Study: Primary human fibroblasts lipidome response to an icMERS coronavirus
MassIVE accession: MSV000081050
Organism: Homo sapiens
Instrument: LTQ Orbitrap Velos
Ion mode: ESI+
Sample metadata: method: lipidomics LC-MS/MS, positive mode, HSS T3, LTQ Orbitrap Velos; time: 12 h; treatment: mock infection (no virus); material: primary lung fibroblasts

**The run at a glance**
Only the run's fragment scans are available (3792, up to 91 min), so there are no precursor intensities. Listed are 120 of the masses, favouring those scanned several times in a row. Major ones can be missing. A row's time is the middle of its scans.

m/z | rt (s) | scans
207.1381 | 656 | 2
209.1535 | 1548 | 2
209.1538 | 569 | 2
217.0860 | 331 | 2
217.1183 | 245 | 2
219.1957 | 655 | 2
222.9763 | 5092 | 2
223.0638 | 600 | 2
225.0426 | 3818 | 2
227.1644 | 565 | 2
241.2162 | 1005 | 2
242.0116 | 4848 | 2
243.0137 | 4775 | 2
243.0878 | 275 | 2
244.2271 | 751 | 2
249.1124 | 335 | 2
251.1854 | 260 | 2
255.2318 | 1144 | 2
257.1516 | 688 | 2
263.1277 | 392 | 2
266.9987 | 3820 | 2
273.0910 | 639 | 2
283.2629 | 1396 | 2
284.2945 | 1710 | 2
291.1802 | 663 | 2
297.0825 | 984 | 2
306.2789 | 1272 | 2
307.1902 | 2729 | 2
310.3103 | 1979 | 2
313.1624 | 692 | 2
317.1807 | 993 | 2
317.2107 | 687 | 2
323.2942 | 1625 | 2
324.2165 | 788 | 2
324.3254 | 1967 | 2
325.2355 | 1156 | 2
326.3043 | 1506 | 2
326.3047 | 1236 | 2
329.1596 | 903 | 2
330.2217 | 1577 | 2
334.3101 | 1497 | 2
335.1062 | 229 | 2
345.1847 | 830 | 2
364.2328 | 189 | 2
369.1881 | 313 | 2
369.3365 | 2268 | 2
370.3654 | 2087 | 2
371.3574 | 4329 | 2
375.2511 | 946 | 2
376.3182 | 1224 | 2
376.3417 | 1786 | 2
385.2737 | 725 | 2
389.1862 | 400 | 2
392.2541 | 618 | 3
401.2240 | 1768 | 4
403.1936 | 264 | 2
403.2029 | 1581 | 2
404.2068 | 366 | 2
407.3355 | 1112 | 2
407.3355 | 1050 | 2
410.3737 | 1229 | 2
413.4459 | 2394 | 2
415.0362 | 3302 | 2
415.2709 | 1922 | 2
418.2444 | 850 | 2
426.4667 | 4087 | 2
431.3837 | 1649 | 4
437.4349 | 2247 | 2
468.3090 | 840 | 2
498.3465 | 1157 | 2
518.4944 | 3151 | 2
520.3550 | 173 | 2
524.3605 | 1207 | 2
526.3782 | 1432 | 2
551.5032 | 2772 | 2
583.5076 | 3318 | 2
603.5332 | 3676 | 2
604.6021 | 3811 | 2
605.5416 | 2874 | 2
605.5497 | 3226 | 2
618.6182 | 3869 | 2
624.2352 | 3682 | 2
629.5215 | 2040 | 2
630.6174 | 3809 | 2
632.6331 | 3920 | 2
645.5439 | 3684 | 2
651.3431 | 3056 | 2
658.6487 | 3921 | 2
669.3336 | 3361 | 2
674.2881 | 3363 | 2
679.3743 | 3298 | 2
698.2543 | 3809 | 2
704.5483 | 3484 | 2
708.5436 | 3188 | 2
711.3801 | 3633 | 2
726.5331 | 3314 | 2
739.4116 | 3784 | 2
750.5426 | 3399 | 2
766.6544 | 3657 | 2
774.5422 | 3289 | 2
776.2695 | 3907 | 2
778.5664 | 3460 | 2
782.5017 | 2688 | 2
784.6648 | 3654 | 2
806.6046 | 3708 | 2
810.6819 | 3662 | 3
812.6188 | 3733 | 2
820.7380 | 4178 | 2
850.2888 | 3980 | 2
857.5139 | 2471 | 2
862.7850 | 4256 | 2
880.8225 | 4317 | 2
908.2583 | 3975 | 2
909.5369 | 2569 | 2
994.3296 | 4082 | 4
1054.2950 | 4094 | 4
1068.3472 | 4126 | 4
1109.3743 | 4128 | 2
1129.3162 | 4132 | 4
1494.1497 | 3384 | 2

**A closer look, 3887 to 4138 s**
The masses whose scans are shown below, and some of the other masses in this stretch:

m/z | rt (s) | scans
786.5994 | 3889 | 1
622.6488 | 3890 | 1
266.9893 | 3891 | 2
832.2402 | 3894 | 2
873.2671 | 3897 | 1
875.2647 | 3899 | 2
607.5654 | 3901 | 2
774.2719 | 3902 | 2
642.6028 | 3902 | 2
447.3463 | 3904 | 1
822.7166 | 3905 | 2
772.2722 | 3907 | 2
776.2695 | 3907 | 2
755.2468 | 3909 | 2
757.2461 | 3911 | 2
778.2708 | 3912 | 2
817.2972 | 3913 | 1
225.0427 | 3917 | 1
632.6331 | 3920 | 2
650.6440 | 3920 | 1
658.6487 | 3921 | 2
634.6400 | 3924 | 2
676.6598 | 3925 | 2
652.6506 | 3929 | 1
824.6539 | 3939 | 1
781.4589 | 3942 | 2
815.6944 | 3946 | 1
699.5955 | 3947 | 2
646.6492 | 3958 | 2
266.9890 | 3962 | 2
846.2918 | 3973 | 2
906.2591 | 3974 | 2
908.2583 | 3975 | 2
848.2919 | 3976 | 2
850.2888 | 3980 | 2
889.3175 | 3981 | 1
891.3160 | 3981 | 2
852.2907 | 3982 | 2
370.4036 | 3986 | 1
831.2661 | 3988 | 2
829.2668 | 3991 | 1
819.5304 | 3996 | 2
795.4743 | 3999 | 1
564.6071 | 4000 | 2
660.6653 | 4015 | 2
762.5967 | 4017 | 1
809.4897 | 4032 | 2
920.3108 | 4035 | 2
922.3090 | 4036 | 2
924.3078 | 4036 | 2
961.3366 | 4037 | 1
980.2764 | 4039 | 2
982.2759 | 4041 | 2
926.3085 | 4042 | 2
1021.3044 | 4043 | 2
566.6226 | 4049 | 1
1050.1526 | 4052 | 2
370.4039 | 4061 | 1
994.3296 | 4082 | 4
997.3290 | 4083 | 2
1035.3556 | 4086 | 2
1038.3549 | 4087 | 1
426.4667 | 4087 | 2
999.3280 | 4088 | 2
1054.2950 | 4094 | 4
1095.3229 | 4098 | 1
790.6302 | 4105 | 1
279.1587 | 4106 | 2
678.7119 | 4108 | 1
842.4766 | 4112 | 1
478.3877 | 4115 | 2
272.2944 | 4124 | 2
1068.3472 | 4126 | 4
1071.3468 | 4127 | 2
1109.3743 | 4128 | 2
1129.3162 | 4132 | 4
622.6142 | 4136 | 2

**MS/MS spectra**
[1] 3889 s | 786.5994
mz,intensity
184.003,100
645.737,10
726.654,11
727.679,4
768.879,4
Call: Ion formula probably C44H85NO8P+. Estimated probability 0.79. Likely class: Glycerophospholipids.

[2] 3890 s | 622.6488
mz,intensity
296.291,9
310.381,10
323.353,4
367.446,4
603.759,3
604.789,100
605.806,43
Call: Ion formula probably C41H84NO2+.

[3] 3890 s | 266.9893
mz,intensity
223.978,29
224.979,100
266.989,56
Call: Likely inorganic or metal-containing ion. Estimated probability 0.80.

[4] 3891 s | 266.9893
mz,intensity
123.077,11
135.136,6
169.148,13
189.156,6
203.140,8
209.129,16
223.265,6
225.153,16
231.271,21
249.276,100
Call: Likely inorganic or metal-containing ion. This scan alone may not settle the call. Estimated probability 0.78.

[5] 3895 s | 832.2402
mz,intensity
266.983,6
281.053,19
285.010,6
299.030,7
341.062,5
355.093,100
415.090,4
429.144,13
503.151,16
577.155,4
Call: Likely siloxane background ion. This scan alone may not settle the call. Estimated probability 0.93.

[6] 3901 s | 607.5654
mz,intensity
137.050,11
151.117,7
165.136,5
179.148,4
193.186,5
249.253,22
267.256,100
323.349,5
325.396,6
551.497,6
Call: The ion is C39H75O4+. This scan alone may not settle the call. Some main peaks are unassigned, so the spectrum may be mixed.

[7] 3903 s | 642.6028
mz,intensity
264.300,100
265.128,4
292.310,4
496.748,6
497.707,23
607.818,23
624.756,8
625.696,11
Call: Ion formula probably C39H80NO5+. Some main peaks are unassigned, so the spectrum may be mixed.

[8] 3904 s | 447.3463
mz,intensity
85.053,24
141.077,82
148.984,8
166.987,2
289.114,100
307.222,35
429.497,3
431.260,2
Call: Ion formula probably C28H47O4+. This scan alone may not settle the call. Some main peaks are unassigned, so the spectrum may be mixed.

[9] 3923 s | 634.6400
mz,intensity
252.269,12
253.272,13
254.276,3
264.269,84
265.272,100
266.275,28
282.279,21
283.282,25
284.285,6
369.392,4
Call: Ion formula probably C42H82NO2+. The selected precursor is its M+2 isotope peak.

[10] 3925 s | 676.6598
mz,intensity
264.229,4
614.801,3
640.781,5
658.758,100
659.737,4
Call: The ion is C44H86NO3+. This scan alone may not settle the call. Some main peaks are unassigned, so the spectrum may be mixed.

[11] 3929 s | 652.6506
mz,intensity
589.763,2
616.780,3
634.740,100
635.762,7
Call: Ion formula probably C42H84NO3+. The selected precursor is its M+2 isotope peak.

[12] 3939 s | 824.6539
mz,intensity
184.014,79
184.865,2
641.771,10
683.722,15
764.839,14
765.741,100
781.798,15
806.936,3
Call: Ion formula probably C48H91NO7P+. This scan alone may not settle the call. Some main peaks are unassigned, so the spectrum may be mixed.

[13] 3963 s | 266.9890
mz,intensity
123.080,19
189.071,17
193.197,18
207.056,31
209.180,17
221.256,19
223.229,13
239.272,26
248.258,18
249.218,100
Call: Likely inorganic or metal-containing ion. This scan alone may not settle the call. Estimated probability 0.78.

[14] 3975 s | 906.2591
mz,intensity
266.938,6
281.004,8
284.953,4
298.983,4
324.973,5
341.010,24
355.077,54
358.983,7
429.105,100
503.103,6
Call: Likely siloxane background ion. This scan alone may not settle the call. Estimated probability 0.93.

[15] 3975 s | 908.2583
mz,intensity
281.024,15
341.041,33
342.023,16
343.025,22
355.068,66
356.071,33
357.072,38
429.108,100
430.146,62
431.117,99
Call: Likely siloxane background ion. This scan alone may not settle the call. Estimated probability 0.93.

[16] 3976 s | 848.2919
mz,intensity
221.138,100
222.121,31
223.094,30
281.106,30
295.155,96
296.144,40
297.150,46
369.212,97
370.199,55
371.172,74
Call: Likely siloxane background ion. This scan alone may not settle the call. Estimated probability 0.93.

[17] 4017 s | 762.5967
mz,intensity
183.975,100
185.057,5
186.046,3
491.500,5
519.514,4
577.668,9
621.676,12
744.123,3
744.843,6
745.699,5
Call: Ion formula probably C42H85NO8P+. This scan alone may not settle the call. Some main peaks are unassigned, so the spectrum may be mixed.

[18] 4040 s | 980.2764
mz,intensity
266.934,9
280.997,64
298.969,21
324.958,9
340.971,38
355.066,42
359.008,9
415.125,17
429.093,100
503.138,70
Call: Likely siloxane background ion. This scan alone may not settle the call. Estimated probability 0.93.

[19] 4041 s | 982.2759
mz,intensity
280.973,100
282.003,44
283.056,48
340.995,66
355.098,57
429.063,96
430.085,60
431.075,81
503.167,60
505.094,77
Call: Likely siloxane background ion. This scan alone may not settle the call. Estimated probability 0.93.

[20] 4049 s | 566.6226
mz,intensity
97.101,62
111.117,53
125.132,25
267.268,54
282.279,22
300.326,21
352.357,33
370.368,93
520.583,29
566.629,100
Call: Likely formula C38H79NO ([M+H]+, ion C38H80NO+). Estimated probability 0.73.
Assigned peaks:
  97.101 C7H13+
  111.117 C8H15+
  125.132 C9H17+
  267.268 C18H35O+
  300.326 C19H42NO+
  566.629 precursor
Structure candidates for C38H79NO [M+H]+, most likely first:
  0.11 CCCCCCCCCCCCCCCCCCC[NH+]([O-])CCCCCCCCCCCCCCCCCCC (in silico)
  0.89 something else

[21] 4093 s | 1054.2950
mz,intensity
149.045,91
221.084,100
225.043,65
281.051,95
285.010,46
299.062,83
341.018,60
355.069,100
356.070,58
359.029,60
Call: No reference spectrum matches. No formula scored well.

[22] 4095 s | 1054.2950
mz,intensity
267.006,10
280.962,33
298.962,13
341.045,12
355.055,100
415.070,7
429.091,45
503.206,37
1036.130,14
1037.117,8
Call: Likely siloxane background ion. This scan alone may not settle the call. Estimated probability 0.93.

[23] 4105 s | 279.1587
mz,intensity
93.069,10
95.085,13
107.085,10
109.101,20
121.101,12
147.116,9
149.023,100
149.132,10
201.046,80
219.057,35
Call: Likely formula C16H22O4 ([M+H]+, ion C16H23O4+). Estimated probability 0.96. Likely class: Benzene and substituted derivatives.
Assigned peaks:
  93.069 C7H9+
  95.085 C7H11+
  107.085 C8H11+
  109.101 C8H13+
  121.101 C9H13+
  147.116 C11H15+
  149.023 C8H5O3+
  149.132 C11H17+

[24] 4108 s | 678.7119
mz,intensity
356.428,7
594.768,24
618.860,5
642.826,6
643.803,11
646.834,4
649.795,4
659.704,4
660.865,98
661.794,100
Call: Likely inorganic or metal-containing ion. Estimated probability 0.65.

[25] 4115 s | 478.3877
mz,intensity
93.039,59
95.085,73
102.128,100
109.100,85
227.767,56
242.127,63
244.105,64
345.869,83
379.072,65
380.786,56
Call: Ion formula probably C29H52NO4+.

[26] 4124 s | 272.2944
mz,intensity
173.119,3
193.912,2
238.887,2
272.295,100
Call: Ion formula probably C17H38NO+. This scan alone may not settle the call.

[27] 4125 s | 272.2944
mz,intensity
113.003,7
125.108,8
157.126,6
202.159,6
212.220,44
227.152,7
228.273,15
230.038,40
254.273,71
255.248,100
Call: Ion formula probably C17H38NO+. This scan alone may not settle the call. Some main peaks are unassigned, so the spectrum may be mixed.

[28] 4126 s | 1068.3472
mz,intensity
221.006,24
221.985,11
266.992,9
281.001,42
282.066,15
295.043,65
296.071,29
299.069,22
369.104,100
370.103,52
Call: Likely siloxane background ion. This scan alone may not settle the call. Estimated probability 0.93.

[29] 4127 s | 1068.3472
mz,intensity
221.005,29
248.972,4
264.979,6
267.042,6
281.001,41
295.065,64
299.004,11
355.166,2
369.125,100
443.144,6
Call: Likely siloxane background ion. This scan alone may not settle the call. Estimated probability 0.93.

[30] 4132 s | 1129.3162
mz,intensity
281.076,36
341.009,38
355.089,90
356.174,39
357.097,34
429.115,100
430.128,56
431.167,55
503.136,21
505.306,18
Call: Likely siloxane background ion. This scan alone may not settle the call. Estimated probability 0.93.

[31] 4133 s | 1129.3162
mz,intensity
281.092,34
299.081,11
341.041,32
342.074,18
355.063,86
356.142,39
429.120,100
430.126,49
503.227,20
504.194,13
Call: Likely siloxane background ion. This scan alone may not settle the call. Estimated probability 0.93.

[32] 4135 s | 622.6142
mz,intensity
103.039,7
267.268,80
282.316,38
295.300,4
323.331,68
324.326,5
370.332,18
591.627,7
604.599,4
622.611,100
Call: Ion formula probably C40H80NO3+. This scan alone may not settle the call. Estimated probability 0.58.
Assigned peaks:
  103.039 C4H7O3+
  267.268 C18H35O+
  282.316 C19H40N+
  295.300 C20H39O+
  323.331 C22H43O+
  324.326 C21H42NO+
  370.332 C22H44NO3+
  622.611 precursor

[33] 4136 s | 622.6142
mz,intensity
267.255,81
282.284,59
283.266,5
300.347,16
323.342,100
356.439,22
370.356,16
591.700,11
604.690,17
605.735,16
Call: Ion formula probably C40H80NO3+. This scan alone may not settle the call. Some main peaks are unassigned, so the spectrum may be mixed.

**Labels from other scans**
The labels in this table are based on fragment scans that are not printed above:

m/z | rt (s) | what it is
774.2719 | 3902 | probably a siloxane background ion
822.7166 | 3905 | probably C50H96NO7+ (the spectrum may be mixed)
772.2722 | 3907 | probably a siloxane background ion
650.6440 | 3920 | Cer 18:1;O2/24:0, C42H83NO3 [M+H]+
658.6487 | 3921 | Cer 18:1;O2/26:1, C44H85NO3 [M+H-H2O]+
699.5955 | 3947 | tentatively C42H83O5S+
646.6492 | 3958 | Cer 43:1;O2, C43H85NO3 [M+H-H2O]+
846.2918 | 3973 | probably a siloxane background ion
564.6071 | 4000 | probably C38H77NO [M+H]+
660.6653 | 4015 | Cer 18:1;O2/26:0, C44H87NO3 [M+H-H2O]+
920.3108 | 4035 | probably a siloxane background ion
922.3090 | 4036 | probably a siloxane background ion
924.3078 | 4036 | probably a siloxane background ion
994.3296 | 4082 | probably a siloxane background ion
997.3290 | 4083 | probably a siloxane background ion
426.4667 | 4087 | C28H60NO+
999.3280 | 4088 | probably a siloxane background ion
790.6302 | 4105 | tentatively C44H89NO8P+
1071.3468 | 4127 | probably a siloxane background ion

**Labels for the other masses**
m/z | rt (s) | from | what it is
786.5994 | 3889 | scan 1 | tentatively C44H85NO8P+
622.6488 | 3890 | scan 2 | tentatively C41H84NO2+
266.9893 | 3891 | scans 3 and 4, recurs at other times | probably an inorganic or metal-containing ion (perhaps background, or a peak's tail)
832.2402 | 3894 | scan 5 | probably a siloxane background ion
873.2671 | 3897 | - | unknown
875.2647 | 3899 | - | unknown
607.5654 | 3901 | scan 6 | probably C39H75O4+ (the spectrum may be mixed)
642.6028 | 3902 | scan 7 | tentatively C39H80NO5+ (the spectrum may be mixed)
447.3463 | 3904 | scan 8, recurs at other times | tentatively C28H47O4+ (the spectrum may be mixed) (perhaps background, or a peak's tail)
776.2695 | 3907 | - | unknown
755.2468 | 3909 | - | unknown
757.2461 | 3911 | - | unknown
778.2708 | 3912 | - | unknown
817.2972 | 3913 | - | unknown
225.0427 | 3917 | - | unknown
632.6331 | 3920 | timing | probably [M+H-H2O]+ of the molecule that gives 650.6440 (Cer 18:1;O2/24:0)
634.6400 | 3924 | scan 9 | perhaps an isotope peak of C42H82NO2+
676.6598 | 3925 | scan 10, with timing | probably [M+H]+ of the molecule that gives 658.6487 (Cer 18:1;O2/26:1)
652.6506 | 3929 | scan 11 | perhaps an isotope peak of C42H84NO3+
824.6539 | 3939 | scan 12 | tentatively C48H91NO7P+ (the spectrum may be mixed)
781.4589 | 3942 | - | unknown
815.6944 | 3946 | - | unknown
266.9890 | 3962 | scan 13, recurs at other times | probably an inorganic or metal-containing ion (perhaps background, or a peak's tail)
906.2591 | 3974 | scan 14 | probably a siloxane background ion
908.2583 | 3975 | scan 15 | probably a siloxane background ion
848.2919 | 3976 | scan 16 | probably a siloxane background ion
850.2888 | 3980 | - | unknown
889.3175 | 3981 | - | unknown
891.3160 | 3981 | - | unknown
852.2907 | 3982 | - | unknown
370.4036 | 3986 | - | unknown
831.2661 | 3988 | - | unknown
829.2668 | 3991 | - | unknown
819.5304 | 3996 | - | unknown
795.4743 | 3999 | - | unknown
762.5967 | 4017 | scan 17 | tentatively C42H85NO8P+ (the spectrum may be mixed)
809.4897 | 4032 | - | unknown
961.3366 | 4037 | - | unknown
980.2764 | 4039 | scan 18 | probably a siloxane background ion
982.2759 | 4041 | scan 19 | probably a siloxane background ion
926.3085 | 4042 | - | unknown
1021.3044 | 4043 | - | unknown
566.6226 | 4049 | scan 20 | probably C38H79NO [M+H]+
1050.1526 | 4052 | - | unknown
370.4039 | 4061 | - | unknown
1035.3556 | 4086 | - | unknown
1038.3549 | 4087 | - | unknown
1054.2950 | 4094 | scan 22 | probably a siloxane background ion
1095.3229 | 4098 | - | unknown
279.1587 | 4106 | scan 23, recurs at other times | probably C16H22O4 [M+H]+ (perhaps background, or a peak's tail)
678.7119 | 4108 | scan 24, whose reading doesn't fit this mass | unknown
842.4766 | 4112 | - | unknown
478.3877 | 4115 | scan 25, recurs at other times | tentatively C29H52NO4+ (perhaps background, or a peak's tail)
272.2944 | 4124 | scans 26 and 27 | tentatively C17H38NO+
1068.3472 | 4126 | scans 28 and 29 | probably a siloxane background ion
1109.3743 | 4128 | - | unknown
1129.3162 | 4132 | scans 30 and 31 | probably a siloxane background ion
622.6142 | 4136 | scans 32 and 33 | tentatively C40H80NO3+

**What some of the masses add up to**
- At 3920 s, 2 masses probably come from one molecule, Cer 18:1;O2/24:0 (C42H83NO3): 650.6440 [M+H]+ and 632.6331 [M+H-H2O]+.
- At 3921 s, 2 masses probably come from one molecule, Cer 18:1;O2/26:1 (C44H85NO3): 658.6487 [M+H-H2O]+ and 676.6598 [M+H]+.